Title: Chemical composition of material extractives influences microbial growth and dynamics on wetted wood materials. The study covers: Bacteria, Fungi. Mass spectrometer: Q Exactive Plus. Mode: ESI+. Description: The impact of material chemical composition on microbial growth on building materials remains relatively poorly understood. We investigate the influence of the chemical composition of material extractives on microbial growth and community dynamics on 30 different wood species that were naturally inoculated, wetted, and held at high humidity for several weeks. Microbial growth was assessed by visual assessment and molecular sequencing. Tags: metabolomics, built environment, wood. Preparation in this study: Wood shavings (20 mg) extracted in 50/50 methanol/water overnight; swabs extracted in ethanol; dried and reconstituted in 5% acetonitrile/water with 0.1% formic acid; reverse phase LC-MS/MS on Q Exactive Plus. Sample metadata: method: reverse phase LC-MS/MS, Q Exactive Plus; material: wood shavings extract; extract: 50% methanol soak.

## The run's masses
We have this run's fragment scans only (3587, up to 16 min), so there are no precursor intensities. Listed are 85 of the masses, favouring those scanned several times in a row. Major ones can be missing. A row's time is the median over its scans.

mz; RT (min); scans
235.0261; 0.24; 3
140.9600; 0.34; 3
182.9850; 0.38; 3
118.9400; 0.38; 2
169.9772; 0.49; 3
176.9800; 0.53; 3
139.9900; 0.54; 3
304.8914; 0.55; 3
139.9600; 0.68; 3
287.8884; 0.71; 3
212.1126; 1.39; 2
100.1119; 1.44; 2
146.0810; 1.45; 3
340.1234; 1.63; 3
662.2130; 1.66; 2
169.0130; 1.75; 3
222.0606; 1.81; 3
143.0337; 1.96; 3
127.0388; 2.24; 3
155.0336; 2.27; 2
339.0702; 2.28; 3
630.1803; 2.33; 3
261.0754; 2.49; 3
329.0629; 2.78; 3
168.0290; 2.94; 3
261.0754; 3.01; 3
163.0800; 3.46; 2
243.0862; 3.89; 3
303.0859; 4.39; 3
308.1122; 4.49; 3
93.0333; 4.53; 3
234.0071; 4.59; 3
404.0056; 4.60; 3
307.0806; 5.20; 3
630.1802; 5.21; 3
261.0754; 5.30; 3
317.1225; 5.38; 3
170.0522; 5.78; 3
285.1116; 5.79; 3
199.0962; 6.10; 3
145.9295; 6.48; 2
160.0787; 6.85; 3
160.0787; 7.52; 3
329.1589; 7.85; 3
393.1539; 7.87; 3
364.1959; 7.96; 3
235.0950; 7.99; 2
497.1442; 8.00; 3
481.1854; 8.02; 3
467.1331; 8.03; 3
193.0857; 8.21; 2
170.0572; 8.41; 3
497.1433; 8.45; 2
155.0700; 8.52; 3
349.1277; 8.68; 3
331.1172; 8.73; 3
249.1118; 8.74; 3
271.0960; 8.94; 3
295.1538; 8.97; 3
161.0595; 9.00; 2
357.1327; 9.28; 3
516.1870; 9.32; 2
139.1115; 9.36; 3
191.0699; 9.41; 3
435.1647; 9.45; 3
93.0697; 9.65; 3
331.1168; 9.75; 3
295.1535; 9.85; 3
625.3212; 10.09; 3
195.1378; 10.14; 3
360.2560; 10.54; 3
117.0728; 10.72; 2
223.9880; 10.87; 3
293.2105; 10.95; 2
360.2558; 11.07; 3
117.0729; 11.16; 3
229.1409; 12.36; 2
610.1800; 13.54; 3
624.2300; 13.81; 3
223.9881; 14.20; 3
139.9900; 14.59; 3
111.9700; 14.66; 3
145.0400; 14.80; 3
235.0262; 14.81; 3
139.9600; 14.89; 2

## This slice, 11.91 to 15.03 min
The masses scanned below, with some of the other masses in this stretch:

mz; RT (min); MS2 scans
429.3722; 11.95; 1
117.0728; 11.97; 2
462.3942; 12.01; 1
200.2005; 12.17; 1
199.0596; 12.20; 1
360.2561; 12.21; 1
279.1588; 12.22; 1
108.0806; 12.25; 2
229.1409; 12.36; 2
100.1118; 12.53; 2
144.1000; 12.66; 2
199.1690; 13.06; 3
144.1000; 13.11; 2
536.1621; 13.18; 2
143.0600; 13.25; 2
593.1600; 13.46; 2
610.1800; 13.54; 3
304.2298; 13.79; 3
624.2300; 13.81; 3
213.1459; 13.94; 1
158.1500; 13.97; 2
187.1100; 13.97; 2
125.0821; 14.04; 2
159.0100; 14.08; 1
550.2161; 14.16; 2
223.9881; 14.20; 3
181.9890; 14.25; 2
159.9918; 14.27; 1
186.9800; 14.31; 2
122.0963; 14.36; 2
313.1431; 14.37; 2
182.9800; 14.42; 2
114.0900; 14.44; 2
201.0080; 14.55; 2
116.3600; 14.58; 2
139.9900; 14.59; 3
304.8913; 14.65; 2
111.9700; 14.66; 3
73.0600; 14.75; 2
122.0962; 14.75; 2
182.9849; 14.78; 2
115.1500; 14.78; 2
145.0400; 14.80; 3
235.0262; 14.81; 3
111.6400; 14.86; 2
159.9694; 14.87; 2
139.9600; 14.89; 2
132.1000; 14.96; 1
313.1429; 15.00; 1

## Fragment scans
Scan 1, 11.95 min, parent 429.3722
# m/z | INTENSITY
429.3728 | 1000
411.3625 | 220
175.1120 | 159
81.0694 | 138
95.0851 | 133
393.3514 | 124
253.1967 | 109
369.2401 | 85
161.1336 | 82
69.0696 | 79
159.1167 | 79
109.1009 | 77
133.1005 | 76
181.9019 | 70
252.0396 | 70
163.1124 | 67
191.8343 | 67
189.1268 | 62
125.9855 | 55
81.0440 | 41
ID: Ion formula C29H49O2+; adduct and structure open. (p = 0.98).
Peak assignments:
69.0696 = C5H9+
81.0694 = C6H9+
95.0851 = C7H11+
109.1009 = C8H13+
133.1005 = C10H13+
159.1167 = C12H15+
163.1124 = C11H15O+
175.1120 = C12H15O+
189.1268 = C13H17O+
393.3514 = C29H45+ (loss of 2 H2O)
411.3625 = C29H47O+ (loss of H2O)
429.3728 = C29H49O2+ precursor

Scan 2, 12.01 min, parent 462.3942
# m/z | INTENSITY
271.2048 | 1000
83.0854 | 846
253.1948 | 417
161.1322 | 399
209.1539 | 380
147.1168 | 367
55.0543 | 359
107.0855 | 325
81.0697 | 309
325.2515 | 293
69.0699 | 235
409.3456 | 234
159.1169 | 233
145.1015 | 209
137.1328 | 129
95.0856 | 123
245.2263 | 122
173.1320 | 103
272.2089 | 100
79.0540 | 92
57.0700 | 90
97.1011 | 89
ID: Best ion formula, uncertain: C29H52NO3+. (p = 0.85).
Peak assignments:
55.0543 = C4H7+
57.0700 = C4H9+
69.0699 = C5H9+
79.0540 = C6H7+
81.0697 = C6H9+
83.0854 = C6H11+
95.0856 = C7H11+
97.1011 = C7H13+
107.0855 = C8H11+
137.1328 = C10H17+
145.1015 = C11H13+
147.1168 = C11H15+
159.1169 = C12H15+
161.1322 = C12H17+
173.1320 = C13H17+
209.1539 = C13H21O2+
245.2263 = C18H29+
253.1948 = C19H25+
409.3456 = C29H45O+ (loss of 2 H2O + NH3)
Structure candidates for C29H48O3 [M+NH4]+, most likely first:
24-hydroperoxy-24-vinylcholesterol, C=CC(CCC(C)C1CCC2C3CC=C4CC(O)CCC4(C)C3CCC12C)(OO)C(C)C: 0.15
Blazein, COC1C=C2C3CCC(C(C)C=CC(C)C(C)C)C3(C)CCC2C2(C)CCC(O)CC12O: 0.04
other: 0.81

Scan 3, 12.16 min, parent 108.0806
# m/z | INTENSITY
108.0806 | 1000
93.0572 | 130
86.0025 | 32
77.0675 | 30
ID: Ion C7H10N+, likely [M+H]+ of C7H9N; structure open. (p = 0.93).
Peak assignments:
93.0572 = C6H7N+•
108.0806 = C7H10N+ precursor

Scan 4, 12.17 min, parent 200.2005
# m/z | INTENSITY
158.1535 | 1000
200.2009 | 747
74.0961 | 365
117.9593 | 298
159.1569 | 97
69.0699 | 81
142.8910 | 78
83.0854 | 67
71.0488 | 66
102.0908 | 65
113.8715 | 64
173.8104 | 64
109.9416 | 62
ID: Ion C12H26NO+, likely [M+H]+ of C12H25NO; structure open. (p = 0.94).
Peak assignments:
69.0699 = C5H9+
71.0488 = C4H7O+
74.0961 = C4H12N+
83.0854 = C6H11+
102.0908 = C5H12NO+ (loss of C7H14)
158.1535 = C9H20NO+ (loss of C3H6)
200.2009 = C12H26NO+ precursor

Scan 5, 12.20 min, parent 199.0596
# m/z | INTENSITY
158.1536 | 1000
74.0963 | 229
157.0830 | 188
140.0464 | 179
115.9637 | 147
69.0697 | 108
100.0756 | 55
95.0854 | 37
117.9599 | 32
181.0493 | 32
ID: Ion C9H11O5+, likely [M+H]+ of C9H10O5; structure open. Some main peaks are unassigned, so the spectrum may be mixed.

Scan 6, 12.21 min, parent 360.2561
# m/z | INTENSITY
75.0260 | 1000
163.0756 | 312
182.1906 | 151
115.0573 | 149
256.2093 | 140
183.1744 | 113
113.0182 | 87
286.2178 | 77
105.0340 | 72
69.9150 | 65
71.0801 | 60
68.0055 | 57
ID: Formula C19H37NO3S ([M+H]+), rings plus double bonds: 2. No structure assigned.
Peak assignments:
75.0260 = C3H7S+
105.0340 = C7H5O+
115.0573 = C6H11S+
163.0756 = C10H11O2+
182.1906 = C12H24N+
183.1744 = C12H23O+
256.2093 = C15H30NS+

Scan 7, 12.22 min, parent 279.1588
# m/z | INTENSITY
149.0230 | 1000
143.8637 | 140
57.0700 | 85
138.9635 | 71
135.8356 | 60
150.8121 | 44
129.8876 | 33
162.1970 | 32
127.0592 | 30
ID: Ion C16H23O4+, likely [M+H]+ of C16H22O4; structure open. (p = 0.92).
Peak assignments:
57.0700 = C4H9+
149.0230 = C8H5O3+
Structure candidates for C16H22O4 [M+H]+, most likely first:
Dibutyl phthalate, CCCCOC(=O)c1ccccc1C(=O)OCCCC: 0.43
O=C1CCC2(CC1)OOC1(O2)C2CC3CC(C2)CC1C3: 0.23
Diisobutyl phthalate, CC(C)COC(=O)c1ccccc1C(=O)OCC(C)C: 0.09
other: 0.25

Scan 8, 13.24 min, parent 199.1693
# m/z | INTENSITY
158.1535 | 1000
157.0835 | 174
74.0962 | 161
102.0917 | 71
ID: Best ion formula, uncertain: C12H23O2+. Some main peaks are unassigned, so the spectrum may be mixed.

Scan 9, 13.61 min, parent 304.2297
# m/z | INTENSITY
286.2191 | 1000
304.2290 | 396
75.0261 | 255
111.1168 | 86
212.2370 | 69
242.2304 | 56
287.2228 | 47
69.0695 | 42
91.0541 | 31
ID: Level 4: C16H34NO2S+.
Peak assignments:
69.0695 = C5H9+
75.0261 = C3H7S+
111.1168 = C8H15+
212.2370 = C14H30N+ (loss of C2H4O2S)
286.2191 = C16H32NOS+ (loss of H2O)
304.2290 = C16H34NO2S+ precursor

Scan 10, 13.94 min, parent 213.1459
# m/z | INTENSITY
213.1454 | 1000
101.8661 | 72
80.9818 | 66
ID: Ion formula C10H22NaO3+; adduct and structure open. Another ion of the same compound would help confirm this.

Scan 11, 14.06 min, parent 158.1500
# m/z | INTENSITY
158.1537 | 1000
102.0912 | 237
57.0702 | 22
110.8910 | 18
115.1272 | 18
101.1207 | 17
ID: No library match. No confident formula.

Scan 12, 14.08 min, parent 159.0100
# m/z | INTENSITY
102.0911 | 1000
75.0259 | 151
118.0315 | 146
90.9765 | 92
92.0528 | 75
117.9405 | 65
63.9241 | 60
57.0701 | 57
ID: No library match. No confident formula.

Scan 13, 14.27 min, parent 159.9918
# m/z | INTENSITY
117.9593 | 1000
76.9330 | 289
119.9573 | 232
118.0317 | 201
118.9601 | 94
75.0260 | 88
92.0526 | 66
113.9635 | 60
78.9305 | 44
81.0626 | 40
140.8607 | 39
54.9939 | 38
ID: Reads as inorganic or metal-containing ion. (p = 0.65)

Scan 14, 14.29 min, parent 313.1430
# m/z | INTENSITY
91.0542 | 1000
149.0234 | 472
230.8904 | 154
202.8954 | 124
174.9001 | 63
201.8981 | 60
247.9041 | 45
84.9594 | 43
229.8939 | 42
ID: [M+H]+ of C19H20O4: Benzyl butyl phthalate, CCCCOC(=O)c1ccccc1C(=O)OCc1ccccc1, or an isomer much like it. (p = 0.94). Class: Benzene and substituted derivatives.
Peak assignments:
91.0542 = C7H7+
149.0234 = C8H5O3+
Structure candidates for C19H20O4 [M+H]+, most likely first:
Benzyl butyl phthalate, CCCCOC(=O)c1ccccc1C(=O)OCc1ccccc1: 0.49
other: 0.51

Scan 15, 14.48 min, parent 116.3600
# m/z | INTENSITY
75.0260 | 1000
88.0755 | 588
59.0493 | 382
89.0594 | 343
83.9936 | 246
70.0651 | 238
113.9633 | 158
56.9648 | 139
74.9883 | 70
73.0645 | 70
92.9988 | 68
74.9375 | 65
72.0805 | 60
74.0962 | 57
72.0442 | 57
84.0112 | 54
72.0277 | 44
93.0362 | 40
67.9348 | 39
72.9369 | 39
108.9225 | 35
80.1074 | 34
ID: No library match. No confident formula.

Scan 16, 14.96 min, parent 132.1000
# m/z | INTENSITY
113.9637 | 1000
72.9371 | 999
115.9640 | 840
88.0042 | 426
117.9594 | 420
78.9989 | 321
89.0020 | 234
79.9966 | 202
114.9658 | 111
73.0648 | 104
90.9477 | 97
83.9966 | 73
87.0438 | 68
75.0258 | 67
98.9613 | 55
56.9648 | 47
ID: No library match. No confident formula. Small ions: 87.0438 C4H7O2+, 73.0648 C4H9O+.

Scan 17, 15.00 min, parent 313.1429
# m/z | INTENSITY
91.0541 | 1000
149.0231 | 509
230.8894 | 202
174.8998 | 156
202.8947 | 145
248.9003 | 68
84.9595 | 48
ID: Tentatively Benzyl butyl phthalate, CCCCOC(=O)c1ccccc1C(=O)OCc1ccccc1 or a related isomer (C19H20O4, [M+H]+). (p = 0.51).
Peak assignments:
91.0541 = C7H7+
149.0231 = C8H5O3+

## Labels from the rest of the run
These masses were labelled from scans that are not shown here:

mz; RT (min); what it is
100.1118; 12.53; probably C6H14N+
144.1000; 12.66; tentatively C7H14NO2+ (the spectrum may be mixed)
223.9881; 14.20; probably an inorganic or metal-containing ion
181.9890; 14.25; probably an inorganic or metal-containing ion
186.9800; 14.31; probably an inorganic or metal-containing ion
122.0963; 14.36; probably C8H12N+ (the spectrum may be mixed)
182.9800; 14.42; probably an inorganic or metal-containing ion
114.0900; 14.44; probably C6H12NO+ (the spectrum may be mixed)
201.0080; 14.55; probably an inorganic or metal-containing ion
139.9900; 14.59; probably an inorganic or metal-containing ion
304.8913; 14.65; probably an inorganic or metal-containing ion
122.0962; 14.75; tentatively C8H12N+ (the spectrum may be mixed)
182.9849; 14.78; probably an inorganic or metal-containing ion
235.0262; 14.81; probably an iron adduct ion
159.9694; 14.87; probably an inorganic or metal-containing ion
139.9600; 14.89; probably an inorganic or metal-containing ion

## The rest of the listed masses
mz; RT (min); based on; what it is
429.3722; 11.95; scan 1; C29H49O2+
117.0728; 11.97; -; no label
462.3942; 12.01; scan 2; tentatively C29H52NO3+
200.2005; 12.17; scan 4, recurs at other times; probably C12H25NO [M+H]+ (perhaps background, or a peak's tail)
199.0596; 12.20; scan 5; probably C9H10O5 [M+H]+ (the spectrum may be mixed)
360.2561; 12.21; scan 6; probably C19H37NO3S [M+H]+
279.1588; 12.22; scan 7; probably C16H22O4 [M+H]+
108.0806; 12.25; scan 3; probably C7H9N [M+H]+
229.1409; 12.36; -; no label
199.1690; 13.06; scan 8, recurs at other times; tentatively C12H23O2+ (the spectrum may be mixed) (perhaps background, or a peak's tail)
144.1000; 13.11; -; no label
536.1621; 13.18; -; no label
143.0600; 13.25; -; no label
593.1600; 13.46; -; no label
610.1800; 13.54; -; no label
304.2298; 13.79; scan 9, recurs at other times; C16H34NO2S+ (perhaps background, or a peak's tail)
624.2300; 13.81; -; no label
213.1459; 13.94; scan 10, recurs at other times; probably C10H22NaO3+ (perhaps background, or a peak's tail)
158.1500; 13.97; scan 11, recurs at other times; no label (perhaps background, or a peak's tail)
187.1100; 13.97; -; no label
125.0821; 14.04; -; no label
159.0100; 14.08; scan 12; no label
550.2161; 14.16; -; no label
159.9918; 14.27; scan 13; probably an inorganic or metal-containing ion
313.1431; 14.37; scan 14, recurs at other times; Benzyl butyl phthalate or an isomer, C19H20O4 [M+H]+, usually a lab contaminant (perhaps background, or a peak's tail)
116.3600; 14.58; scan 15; no label
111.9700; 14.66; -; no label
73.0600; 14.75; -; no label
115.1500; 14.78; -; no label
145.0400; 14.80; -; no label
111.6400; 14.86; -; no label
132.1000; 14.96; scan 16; no label
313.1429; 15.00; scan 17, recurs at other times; tentatively Benzyl butyl phthalate or an isomer, C19H20O4 [M+H]+, usually a lab contaminant (perhaps background, or a peak's tail)